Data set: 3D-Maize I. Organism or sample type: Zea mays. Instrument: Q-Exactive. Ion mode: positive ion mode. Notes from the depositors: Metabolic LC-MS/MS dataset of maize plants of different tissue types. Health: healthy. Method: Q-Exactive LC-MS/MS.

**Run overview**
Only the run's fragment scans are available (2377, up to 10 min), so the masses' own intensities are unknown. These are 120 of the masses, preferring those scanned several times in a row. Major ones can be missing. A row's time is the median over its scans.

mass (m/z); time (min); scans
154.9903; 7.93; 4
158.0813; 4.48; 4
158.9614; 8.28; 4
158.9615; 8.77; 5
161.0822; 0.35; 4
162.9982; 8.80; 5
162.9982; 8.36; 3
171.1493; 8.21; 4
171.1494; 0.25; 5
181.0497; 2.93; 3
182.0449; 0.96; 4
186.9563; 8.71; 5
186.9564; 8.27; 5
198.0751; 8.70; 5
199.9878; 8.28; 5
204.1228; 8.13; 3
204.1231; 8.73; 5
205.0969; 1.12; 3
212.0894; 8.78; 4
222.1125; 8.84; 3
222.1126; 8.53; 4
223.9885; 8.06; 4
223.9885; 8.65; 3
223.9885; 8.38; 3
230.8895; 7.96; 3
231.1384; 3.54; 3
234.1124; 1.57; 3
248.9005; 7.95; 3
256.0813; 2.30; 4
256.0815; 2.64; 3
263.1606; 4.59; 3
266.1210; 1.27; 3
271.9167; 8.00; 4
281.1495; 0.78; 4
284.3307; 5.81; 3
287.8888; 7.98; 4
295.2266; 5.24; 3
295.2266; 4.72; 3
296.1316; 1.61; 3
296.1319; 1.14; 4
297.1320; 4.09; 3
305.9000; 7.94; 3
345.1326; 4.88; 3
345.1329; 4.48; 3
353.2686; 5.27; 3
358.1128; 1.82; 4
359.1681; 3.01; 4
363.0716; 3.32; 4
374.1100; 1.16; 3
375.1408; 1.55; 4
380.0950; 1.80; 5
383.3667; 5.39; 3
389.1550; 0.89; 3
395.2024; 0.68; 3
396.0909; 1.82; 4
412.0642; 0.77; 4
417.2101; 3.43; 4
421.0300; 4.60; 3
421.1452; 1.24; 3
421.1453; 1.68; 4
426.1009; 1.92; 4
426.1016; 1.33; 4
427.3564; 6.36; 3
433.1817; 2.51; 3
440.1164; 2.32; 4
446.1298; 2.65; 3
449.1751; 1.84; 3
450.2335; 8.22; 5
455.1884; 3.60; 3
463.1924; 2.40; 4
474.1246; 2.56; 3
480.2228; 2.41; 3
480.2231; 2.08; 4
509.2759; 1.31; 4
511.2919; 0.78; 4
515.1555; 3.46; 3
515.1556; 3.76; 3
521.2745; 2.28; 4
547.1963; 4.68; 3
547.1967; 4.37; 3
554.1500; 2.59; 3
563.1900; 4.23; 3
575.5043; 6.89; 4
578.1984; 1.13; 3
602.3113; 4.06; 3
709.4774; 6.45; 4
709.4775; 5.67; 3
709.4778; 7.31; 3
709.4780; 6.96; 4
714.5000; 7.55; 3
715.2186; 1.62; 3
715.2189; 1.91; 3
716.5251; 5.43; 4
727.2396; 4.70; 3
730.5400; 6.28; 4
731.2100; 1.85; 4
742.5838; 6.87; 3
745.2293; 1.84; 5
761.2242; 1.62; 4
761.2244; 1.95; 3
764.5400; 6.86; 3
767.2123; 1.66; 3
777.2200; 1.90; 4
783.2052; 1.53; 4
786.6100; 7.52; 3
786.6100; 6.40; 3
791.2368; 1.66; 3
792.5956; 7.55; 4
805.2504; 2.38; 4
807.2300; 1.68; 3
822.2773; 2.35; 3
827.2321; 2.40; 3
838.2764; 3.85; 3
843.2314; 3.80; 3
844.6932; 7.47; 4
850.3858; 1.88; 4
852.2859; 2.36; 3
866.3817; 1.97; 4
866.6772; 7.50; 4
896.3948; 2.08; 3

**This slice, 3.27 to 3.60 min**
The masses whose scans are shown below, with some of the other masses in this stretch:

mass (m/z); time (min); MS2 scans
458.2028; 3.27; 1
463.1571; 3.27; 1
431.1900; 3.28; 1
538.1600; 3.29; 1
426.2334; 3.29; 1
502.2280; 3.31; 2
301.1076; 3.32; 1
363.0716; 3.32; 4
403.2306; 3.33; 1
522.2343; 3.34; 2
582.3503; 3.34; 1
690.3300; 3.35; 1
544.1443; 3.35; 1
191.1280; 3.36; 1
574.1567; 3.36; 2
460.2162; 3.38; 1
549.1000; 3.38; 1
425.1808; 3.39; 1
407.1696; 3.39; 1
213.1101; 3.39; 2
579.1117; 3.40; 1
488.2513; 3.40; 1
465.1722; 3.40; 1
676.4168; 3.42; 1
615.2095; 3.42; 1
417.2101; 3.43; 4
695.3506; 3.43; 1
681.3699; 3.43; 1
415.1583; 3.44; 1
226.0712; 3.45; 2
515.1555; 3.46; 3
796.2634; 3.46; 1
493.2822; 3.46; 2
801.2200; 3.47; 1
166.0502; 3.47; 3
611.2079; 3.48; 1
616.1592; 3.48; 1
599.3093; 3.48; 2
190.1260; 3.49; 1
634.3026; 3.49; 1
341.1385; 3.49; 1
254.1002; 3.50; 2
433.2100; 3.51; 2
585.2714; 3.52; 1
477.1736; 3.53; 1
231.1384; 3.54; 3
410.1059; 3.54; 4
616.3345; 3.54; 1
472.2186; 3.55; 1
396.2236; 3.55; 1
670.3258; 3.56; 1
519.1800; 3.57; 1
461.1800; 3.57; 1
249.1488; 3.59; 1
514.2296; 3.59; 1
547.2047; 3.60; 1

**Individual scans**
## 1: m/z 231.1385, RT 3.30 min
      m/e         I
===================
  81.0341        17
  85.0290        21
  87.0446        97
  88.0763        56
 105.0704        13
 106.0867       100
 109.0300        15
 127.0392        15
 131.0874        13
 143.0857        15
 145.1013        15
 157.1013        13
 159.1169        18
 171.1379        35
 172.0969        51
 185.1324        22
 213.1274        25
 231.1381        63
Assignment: Ion formula C15H19O2+; adduct and structure open. Confidence 1.00.
Candidates, with the chance of each: Dehydrocostus lactone, C=C1C(=O)OC2C1CCC(=C)C1CCC(=C)C12 as [M+H]+ 0.08 | Atractylenolide III, C=C1CCCC2(C)CC3(O)OC(=O)C(C)=C3CC12 as [M+H-H2O]+ 0.04 | C=C1C(=O)OC2C1CCC1(C)C3CC3C(=C)C21 as [M+H]+ 0.03 | none of these 0.85
Peak assignments: 231.1381: precursor | 213.1274: C15H17O+ loss of H2O | 185.1324: C14H17+ loss of CH2O2 | 159.1169: C12H15+ loss of C3H4O2 | 157.1013: C12H13+ loss of C3H6O2 | 145.1013: C11H13+ loss of C4H6O2 | 143.0857: C11H11+ loss of C4H8O2 | 105.0704: C8H9+ loss of C7H10O2 | 87.0446: C4H7O2+ loss of C11H12 | 85.0290: C4H5O2+ loss of C11H14 | 81.0341: C5H5O+ loss of C10H14O

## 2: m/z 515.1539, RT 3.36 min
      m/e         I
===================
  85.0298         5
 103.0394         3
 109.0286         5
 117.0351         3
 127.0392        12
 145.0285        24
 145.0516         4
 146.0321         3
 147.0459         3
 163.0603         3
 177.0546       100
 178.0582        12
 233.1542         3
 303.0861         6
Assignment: Ion C26H27O11+, likely [M+H]+ of C26H26O11; structure open. Confidence 0.70. Class: Cinnamic acids and derivatives.
Candidates for C26H28O12 [M+H-H2O]+, with the chance of each: COc1cc(C=CC(=O)OC2C(O)C(O)C(O)C(OC(=O)C=Cc3ccc(O)c(OC)c3)C2O)ccc1O 0.09 | COc1cc(C=CC(=O)OC2C(O)C(O)C(OC(=O)C=Cc3ccc(O)c(OC)c3)C(O)C2O)ccc1O 0.06 | none of these 0.85
Peak assignments: 303.0861: C16H15O6+ | 177.0546: C10H9O3+ | 145.0285: C9H5O2+ | 127.0392: C6H7O3+ | 109.0286: C6H5O2+

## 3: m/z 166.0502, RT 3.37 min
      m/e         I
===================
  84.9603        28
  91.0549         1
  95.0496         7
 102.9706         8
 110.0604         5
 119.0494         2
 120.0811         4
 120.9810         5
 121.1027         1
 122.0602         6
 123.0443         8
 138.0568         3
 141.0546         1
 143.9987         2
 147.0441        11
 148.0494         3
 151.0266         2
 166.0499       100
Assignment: Ion C8H8NO3+, likely [M+H]+ of C8H7NO3; structure open.

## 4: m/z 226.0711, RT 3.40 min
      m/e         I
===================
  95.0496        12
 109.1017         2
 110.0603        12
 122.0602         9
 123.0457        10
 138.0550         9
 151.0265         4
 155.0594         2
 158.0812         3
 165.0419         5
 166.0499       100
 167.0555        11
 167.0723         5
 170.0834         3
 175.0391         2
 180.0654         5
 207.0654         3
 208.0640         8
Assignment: [M+H]+ of C10H11NO5; best candidate, uncertain: HDMBOA, COc1ccc2c(c1)OC(O)C(=O)N2OC. Confidence 0.64.
Candidates for C10H11NO5 [M+H]+, with the chance of each: HDMBOA, COc1ccc2c(c1)OC(O)C(=O)N2OC 0.64 | 4-hydroxy-2,7-dimethoxy-1,4-benzoxazin-3-one, COc1ccc2c(c1)OC(OC)C(=O)N2O 0.04 | COC(=O)C(=O)Nc1cc(OC)ccc1O (in silico) 0.03 | none of these 0.29
Peak assignments: 180.0654: C9H10NO3+ loss of CH2O2 | 166.0499: C8H8NO3+ loss of C2H4O2 | 138.0550: C7H8NO2+ loss of C3H4O3 | 122.0602: C7H8NO+ loss of C3H4O4 | 110.0603: C6H8NO+ loss of C4H4O4 | 95.0496: C6H7O+ loss of C4H5NO4

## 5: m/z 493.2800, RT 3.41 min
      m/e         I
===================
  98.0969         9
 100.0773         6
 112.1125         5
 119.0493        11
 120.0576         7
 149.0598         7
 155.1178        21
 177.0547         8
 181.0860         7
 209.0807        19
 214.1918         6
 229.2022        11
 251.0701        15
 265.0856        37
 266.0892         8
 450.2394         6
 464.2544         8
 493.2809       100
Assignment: Low-mass fragments fit 112.1125 C7H14N+, 98.0969 C6H12N+.

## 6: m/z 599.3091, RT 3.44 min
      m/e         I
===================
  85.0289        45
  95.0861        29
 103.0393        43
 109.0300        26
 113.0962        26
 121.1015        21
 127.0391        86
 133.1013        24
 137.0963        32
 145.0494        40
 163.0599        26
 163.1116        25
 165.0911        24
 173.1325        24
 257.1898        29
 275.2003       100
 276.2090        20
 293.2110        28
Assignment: Ion formula C30H47O12+; adduct and structure open. Confidence 0.99.
Peak assignments: 293.2110: C18H29O3+ | 276.2090: C18H28O2+• | 275.2003: C18H27O2+ | 257.1898: C18H25O+ | 173.1325: C13H17+ | 165.0911: C10H13O2+ | 163.1116: C11H15O+ | 163.0599: C6H11O5+ | 145.0494: C6H9O4+ | 137.0963: C9H13O+ | 133.1013: C10H13+ | 127.0391: C6H7O3+ | 121.1015: C9H13+ | 113.0962: C7H13O+ | 103.0393: C4H7O3+ | 95.0861: C7H11+ | 85.0289: C4H5O2+

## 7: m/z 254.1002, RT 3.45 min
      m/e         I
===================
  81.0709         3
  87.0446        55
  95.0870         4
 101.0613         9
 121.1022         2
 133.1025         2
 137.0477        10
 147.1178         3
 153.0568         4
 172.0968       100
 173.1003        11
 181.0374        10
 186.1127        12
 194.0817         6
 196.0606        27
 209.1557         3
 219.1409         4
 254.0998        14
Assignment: Ion formula probably C10H17NNaO5+. Confidence 0.63.
Candidates for C10H17NO5 [M+Na]+, with the chance of each: 2-[acetyl(2-acetyloxyethyl)amino]ethyl acetate, CC(=O)OCCN(CCOC(C)=O)C(C)=O 0.34 | none of these 0.66
Peak assignments: 254.0998: precursor | 194.0817: C10H12NO3+ | 186.1127: C9H16NO3+ loss of CHNaO2 | 172.0968: C8H14NO3+ loss of C2H3NaO2 | 87.0446: C4H7O2+ loss of C6H10NNaO3

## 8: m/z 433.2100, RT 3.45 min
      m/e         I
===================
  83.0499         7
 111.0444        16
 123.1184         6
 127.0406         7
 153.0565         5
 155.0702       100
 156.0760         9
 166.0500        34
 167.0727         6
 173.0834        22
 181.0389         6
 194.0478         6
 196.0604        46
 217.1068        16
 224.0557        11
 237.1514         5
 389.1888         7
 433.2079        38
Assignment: Low-mass fragments fit 111.0444 C6H7O2+, 83.0499 C5H7O+.

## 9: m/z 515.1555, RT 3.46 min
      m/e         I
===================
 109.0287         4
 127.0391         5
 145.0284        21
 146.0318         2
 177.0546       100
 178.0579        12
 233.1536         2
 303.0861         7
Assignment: Ion C26H27O11+, likely [M+H]+ of C26H26O11; structure open. Confidence 0.71. Class: Cinnamic acids and derivatives.
Candidates for C26H28O12 [M+H-H2O]+, with the chance of each: COc1cc(C=CC(=O)OC2C(O)C(O)C(O)C(OC(=O)C=Cc3ccc(O)c(OC)c3)C2O)ccc1O 0.09 | COc1cc(C=CC(=O)OC2C(O)C(O)C(OC(=O)C=Cc3ccc(O)c(OC)c3)C(O)C2O)ccc1O 0.06 | none of these 0.85
Peak assignments: 303.0861: C16H15O6+ | 177.0546: C10H9O3+ | 145.0284: C9H5O2+ | 127.0391: C6H7O3+ | 109.0287: C6H5O2+

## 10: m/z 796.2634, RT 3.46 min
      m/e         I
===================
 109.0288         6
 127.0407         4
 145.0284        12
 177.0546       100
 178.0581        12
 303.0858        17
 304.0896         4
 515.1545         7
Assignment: Ion C36H46NO19+, likely [M+NH4]+ of C36H42O19; structure open. Confidence 0.99. Class: Carboxylic acids and derivatives.
Candidates for C36H42O19 [M+NH4]+, with the chance of each: Smilaside a, COc1cc(C=CC(=O)OCC2OC(CO)(OC3OC(COC(C)=O)C(OC(C)=O)C(O)C3O)C(OC(=O)C=Cc3ccc(O)c(OC)c3)C2O)ccc1O 0.13 | COc1cc(C=CC(=O)OCC2OC(CO)(OC3OC(COC(C)=O)C(O)C(O)C3OC(C)=O)C(OC(=O)C=Cc3ccc(O)c(OC)c3)C2O)ccc1O 0.08 | COc1cc(C=CC(=O)OCC2OC(CO)(OC3OC(COC(C)=O)C(O)C(OC(C)=O)C3O)C(OC(=O)C=Cc3ccc(O)c(OC)c3)C2O)ccc1O 0.03 | none of these 0.76
Peak assignments: 515.1545: C26H27O11+ | 303.0858: C16H15O6+ | 177.0546: C10H9O3+ | 145.0284: C9H5O2+ | 109.0288: C6H5O2+

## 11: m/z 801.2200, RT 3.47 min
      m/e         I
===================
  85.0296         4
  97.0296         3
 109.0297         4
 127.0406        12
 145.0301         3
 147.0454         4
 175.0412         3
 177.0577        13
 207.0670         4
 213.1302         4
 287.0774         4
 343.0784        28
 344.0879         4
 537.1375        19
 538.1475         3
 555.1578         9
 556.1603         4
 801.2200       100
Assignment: Elutes with scan 10, and together they fit one molecule, C36H42O19, as [M+NH4]+ there and [M+Na]+ here. So this ion is probably C36H42NaO19+.
Candidates for C36H42O19 [M+Na]+, with the chance of each: COc1cc(C=CC(=O)OCC2OC(CO)(OC3OC(COC(C)=O)C(O)C(O)C3OC(C)=O)C(OC(=O)C=Cc3ccc(O)c(OC)c3)C2O)ccc1O 0.13 | Smilaside a, COc1cc(C=CC(=O)OCC2OC(CO)(OC3OC(COC(C)=O)C(OC(C)=O)C(O)C3O)C(OC(=O)C=Cc3ccc(O)c(OC)c3)C2O)ccc1O 0.09 | COc1cc(C=CC(=O)OCC2OC(CO)(OC3OC(COC(C)=O)C(O)C(OC(C)=O)C3O)C(OC(=O)C=Cc3ccc(O)c(OC)c3)C2O)ccc1O 0.06 | none of these 0.72
Peak assignments: 801.2200: precursor | 537.1375: C26H26NaO11+ | 344.0879: C16H17NaO7+• | 343.0784: C16H16NaO7+ | 287.0774: C12H15O8+ | 147.0454: C9H7O2+ | 109.0297: C6H5O2+ | 97.0296: C5H5O2+ | 85.0296: C4H5O2+

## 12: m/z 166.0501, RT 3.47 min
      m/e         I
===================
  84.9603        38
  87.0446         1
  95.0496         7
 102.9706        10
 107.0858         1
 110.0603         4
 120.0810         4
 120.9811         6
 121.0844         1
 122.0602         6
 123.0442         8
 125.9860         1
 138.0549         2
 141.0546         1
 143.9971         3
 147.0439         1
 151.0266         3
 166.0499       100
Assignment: Ion formula C8H8NO3+; adduct and structure open. Possibly formed in the source.

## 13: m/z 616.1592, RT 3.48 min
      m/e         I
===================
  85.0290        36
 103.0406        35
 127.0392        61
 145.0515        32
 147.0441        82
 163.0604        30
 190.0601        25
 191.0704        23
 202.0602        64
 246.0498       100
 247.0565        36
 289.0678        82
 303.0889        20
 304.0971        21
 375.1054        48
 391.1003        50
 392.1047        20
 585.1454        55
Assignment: Low-mass fragments fit 85.0290 C4H5O2+.

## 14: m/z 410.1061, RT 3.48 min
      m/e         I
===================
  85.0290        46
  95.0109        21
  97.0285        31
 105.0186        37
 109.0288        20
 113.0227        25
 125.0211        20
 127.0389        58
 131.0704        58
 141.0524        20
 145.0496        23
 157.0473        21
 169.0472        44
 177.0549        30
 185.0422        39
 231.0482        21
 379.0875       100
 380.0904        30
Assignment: Low-mass fragments fit 109.0288 C6H5O2+, 105.0186 C3H5O4+, 85.0290 C4H5O2+. Candidate ion formulas, none certain: C16H21NNaO10+ 0.26.

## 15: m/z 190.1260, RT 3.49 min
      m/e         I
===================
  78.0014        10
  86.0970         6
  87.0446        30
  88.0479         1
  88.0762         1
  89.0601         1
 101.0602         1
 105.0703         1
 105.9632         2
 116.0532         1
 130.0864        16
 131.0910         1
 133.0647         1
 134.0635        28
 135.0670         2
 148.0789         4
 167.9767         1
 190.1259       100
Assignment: Ion C9H20NOS+, likely [M+H]+ of C9H19NOS; structure open. Confidence 0.86.
Peak assignments: 190.1259: precursor | 148.0789: C6H14NOS+ loss of C3H6 | 134.0635: C5H12NOS+ loss of C4H8 | 86.0970: C5H12N+ loss of C4H8OS | 78.0014: CH4NOS+ loss of C8H16

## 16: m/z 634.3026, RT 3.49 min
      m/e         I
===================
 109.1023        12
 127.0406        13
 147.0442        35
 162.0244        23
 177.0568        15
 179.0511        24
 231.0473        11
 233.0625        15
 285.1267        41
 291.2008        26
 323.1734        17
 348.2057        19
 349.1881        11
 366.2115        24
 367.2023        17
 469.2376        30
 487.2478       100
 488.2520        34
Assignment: Ion C28H48N3O11S+, likely [M+H]+ of C28H47N3O11S; structure open. Confidence 0.74.
Candidates for C28H47N3O11S [M+H]+, with the chance of each: CCCCCC(O)C=CC1C(SCC(NC(=O)CCC(N)C(=O)O)C(=O)NCC(=O)O)CC(O)C1CC(O)CCC(=O)O (in silico) 0.15 | none of these 0.85
Peak assignments: 469.2376: C23H37N2O6S+ loss of C5H11NO5 | 349.1881: C16H29O8+ | 348.2057: C19H28N2O4+• | 323.1734: C17H25NO5+• | 291.2008: C15H31O3S+ | 179.0511: C8H9N3S+• | 162.0244: C8H6N2S+• | 147.0442: C9H7O2+ | 109.1023: C8H13+

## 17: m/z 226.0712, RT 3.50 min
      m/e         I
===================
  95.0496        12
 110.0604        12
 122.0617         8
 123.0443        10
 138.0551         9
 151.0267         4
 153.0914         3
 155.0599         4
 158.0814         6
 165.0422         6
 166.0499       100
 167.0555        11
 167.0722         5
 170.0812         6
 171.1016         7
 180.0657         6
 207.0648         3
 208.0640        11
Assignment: [M+H]+ of C10H11NO5; best candidate, uncertain: HDMBOA, COc1ccc2c(c1)OC(O)C(=O)N2OC. Confidence 0.63.
Candidates for C10H11NO5 [M+H]+, with the chance of each: HDMBOA, COc1ccc2c(c1)OC(O)C(=O)N2OC 0.63 | 4-hydroxy-2,7-dimethoxy-1,4-benzoxazin-3-one, COc1ccc2c(c1)OC(OC)C(=O)N2O 0.04 | COC(=O)C(=O)Nc1cc(OC)ccc1O (in silico) 0.03 | none of these 0.30
Peak assignments: 180.0657: C9H10NO3+ loss of CH2O2 | 170.0812: C8H12NO3+ loss of C2O2 | 166.0499: C8H8NO3+ loss of C2H4O2 | 138.0551: C7H8NO2+ loss of C3H4O3 | 123.0443: C7H7O2+ loss of C3H5NO3 | 110.0604: C6H8NO+ loss of C4H4O4 | 95.0496: C6H7O+ loss of C4H5NO4

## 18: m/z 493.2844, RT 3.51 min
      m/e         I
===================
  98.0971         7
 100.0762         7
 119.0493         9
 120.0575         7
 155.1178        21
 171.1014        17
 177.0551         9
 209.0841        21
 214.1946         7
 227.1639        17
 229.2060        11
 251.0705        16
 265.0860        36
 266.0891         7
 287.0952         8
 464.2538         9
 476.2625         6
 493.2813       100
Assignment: Low-mass fragments fit 100.0762 C5H10NO+, 98.0971 C6H12N+.

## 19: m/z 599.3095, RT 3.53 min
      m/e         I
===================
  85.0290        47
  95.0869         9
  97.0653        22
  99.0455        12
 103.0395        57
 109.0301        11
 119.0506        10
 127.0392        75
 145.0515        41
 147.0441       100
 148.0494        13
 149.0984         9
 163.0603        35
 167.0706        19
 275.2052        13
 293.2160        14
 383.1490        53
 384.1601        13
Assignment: Ion formula probably C30H47O12+. This scan alone may not settle the call. Confidence 0.76.
Peak assignments: 167.0706: C9H11O3+ | 163.0603: C6H11O5+ | 147.0441: C9H7O2+ | 127.0392: C6H7O3+ | 103.0395: C4H7O3+ | 97.0653: C6H9O+ | 85.0290: C4H5O2+

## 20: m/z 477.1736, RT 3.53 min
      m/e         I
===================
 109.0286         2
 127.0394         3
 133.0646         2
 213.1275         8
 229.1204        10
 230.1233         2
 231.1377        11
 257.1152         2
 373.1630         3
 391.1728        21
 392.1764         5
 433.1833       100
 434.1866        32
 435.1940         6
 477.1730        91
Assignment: Ion C22H30NaO10+, likely [M+Na]+ of C22H30O10; structure open. Confidence 0.91.
Peak assignments: 477.1730: precursor | 433.1833: C21H30NaO8+ loss of CO2 | 391.1728: C19H28NaO7+ loss of C3H2O3 | 231.1377: C15H19O2+ | 229.1204: C13H18NaO2+ | 213.1275: C15H17O+

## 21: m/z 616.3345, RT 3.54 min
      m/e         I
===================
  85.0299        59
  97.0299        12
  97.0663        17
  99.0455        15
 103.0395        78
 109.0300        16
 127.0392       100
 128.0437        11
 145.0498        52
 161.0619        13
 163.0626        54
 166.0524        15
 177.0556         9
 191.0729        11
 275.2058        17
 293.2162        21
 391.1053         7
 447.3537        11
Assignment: Ion formula probably C30H50NO12+. Confidence 0.51.
Peak assignments: 293.2162: C21H27N+• | 191.0729: C14H9N+• | 177.0556: C10H9O3+ | 163.0626: C9H9NO2+• | 145.0498: C6H9O4+ | 127.0392: C6H7O3+ | 103.0395: C4H7O3+

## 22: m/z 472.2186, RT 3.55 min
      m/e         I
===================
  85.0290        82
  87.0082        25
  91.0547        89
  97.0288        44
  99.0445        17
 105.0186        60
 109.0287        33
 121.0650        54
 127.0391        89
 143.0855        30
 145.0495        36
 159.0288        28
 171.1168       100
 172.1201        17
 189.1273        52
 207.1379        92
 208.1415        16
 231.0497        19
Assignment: Elutes with scan 20, and the two masses fit one molecule, C22H30O10, as [M+Na]+ there and [M+NH4]+ here. So this ion is probably C22H34NO10+.
Peak assignments: 231.0497: C9H11O7+ | 207.1379: C13H19O2+ | 189.1273: C13H17O+ | 171.1168: C13H15+ | 159.0288: C6H7O5+ | 145.0495: C6H9O4+ | 143.0855: C11H11+ | 127.0391: C6H7O3+ | 121.0650: C8H9O+ | 109.0287: C6H5O2+ | 105.0186: C3H5O4+ | 99.0445: C5H7O2+ | 97.0288: C5H5O2+ | 91.0547: C7H7+ | 87.0082: C3H3O3+ | 85.0290: C4H5O2+

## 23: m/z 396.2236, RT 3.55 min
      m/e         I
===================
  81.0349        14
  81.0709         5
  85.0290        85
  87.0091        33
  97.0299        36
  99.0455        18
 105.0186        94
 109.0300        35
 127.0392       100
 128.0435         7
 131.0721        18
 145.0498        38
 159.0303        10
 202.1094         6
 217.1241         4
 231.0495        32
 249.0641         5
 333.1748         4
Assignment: Ion formula probably C17H34NO9+. This ion alone may not settle the call. Confidence 0.68.
Peak assignments: 217.1241: C14H17O2+ | 145.0498: C6H9O4+ | 127.0392: C6H7O3+ | 105.0186: C3H5O4+ | 85.0290: C4H5O2+ | 81.0709: C6H9+

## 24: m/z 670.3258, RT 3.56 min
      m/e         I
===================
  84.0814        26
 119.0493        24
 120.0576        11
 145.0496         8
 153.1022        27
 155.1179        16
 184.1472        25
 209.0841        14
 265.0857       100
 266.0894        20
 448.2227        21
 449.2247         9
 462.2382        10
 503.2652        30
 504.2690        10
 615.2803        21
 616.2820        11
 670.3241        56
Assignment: Low-mass fragments fit 84.0814 C5H10N+. Possible markers: 84.0814 (lysine or pipecolate immonium).

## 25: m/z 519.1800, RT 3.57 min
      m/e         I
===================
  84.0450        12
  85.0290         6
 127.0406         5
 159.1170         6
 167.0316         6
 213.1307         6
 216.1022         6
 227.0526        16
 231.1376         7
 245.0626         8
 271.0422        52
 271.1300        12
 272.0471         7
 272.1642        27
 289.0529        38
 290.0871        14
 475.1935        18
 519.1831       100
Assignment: Ion C24H32NaO11+, likely [M+Na]+ of C24H32O11; structure open. Confidence 0.94.
Peak assignments: 519.1831: precursor | 475.1935: C23H32NaO9+ loss of CO2 | 289.0529: C9H14NaO9+ | 271.1300: C15H20NaO3+ | 271.0422: C9H12NaO8+ | 245.0626: C8H14NaO7+ | 231.1376: C15H19O2+ | 227.0526: C8H12NaO6+ | 167.0316: C6H8NaO4+ | 159.1170: C12H15+ | 85.0290: C4H5O2+

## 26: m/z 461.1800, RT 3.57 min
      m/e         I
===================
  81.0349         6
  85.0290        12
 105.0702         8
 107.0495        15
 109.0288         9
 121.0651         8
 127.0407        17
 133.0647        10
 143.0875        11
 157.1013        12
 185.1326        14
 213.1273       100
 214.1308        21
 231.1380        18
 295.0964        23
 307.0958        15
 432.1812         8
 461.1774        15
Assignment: Ion formula probably C24H29O9+. Confidence 0.76.
Peak assignments: 461.1774: precursor | 295.0964: C18H15O4+ loss of C6H14O5 | 231.1380: C15H19O2+ | 213.1273: C15H17O+ | 185.1326: C14H17+ | 157.1013: C12H13+ | 133.0647: C9H9O+ | 121.0651: C8H9O+ | 109.0288: C6H5O2+ | 107.0495: C7H7O+ | 105.0702: C8H9+ | 85.0290: C4H5O2+

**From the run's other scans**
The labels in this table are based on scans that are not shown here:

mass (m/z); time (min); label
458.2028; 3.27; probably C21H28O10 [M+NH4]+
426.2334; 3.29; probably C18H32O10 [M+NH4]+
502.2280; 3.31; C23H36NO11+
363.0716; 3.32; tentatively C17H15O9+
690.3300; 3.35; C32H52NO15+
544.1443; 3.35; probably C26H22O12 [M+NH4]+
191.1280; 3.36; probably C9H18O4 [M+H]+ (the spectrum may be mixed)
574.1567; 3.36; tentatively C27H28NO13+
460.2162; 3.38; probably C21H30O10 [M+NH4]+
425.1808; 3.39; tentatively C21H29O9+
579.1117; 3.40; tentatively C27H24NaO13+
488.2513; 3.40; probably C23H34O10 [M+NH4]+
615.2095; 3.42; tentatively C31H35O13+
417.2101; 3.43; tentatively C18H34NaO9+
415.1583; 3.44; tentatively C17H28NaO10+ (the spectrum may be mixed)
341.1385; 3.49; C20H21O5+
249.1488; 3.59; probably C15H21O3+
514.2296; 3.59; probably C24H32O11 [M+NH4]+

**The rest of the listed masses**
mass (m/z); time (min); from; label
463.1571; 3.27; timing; probably [M+Na]+ of the molecule that gives 458.2028 (C21H28O10)
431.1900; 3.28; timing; probably [M+Na]+ of the molecule that gives 426.2334 (C18H32O10)
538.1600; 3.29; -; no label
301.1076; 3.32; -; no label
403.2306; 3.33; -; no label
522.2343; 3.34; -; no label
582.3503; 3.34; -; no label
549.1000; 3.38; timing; probably [M+Na]+ of the molecule that gives 544.1443 (C26H22O12)
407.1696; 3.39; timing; probably [M+H-2H2O]+ of the molecule that gives 460.2162 (C21H30O10)
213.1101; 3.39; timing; probably [M+Na]+ of the molecule that gives 191.1280 (C9H18O4)
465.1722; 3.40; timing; probably [M+Na]+ of the molecule that gives 460.2162 (C21H30O10)
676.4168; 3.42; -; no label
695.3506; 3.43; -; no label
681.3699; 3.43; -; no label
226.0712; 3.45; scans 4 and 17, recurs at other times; tentatively HDMBOA, C10H11NO5 [M+H]+ (perhaps background, or a peak's tail)
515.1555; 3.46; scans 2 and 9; probably C26H26O11 [M+H]+
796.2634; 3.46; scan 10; probably C36H42O19 [M+NH4]+
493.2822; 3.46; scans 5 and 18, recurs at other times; no label (perhaps background, or a peak's tail)
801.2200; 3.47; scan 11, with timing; probably [M+Na]+ of the molecule that gives 796.2634 (C36H42O19)
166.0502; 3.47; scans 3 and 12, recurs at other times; probably C8H7NO3 [M+H]+ (perhaps background, or a peak's tail)
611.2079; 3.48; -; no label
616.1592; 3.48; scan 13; no label
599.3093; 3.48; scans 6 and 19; C30H47O12+
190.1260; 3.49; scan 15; probably C9H19NOS [M+H]+
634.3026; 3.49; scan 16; probably C28H47N3O11S [M+H]+
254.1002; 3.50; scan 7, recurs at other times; tentatively C10H17NNaO5+ (perhaps background, or a peak's tail)
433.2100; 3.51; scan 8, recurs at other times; no label (perhaps background, or a peak's tail)
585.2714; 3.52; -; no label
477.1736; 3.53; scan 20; probably C22H30O10 [M+Na]+
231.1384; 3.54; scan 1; C15H19O2+
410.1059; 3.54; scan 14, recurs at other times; no label (perhaps background, or a peak's tail)
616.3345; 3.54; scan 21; tentatively C30H50NO12+
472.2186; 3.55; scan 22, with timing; probably [M+NH4]+ of the molecule that gives 477.1736 (C22H30O10)
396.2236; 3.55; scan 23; tentatively C17H34NO9+
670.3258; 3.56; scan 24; no label
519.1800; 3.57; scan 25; probably C24H32O11 [M+Na]+
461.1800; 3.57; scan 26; tentatively C24H29O9+
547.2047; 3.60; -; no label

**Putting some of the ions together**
- At 3.27 min, 2 masses probably come from one molecule, C21H28O10: 458.2028 [M+NH4]+ and 463.1571 [M+Na]+.
- At 3.29 min, 2 masses probably come from one molecule, C18H32O10: 426.2334 [M+NH4]+ and 431.1900 [M+Na]+.
- At 3.35 min, 2 masses probably come from one molecule, C26H22O12: 544.1443 [M+NH4]+ and 549.1000 [M+Na]+.
- At 3.36 min, 2 masses probably come from one molecule, C9H18O4: 191.1280 [M+H]+ and 213.1101 [M+Na]+.
- At 3.38 min, 3 masses probably come from one molecule, C21H30O10: 460.2162 [M+NH4]+, 465.1722 [M+Na]+ and 407.1696 [M+H-2H2O]+.
- At 3.46 min, 2 masses probably come from one molecule, C36H42O19: 796.2634 [M+NH4]+ and 801.2200 [M+Na]+.
- At 3.53 min, 2 masses probably come from one molecule, C22H30O10: 477.1736 [M+Na]+ and 472.2186 [M+NH4]+.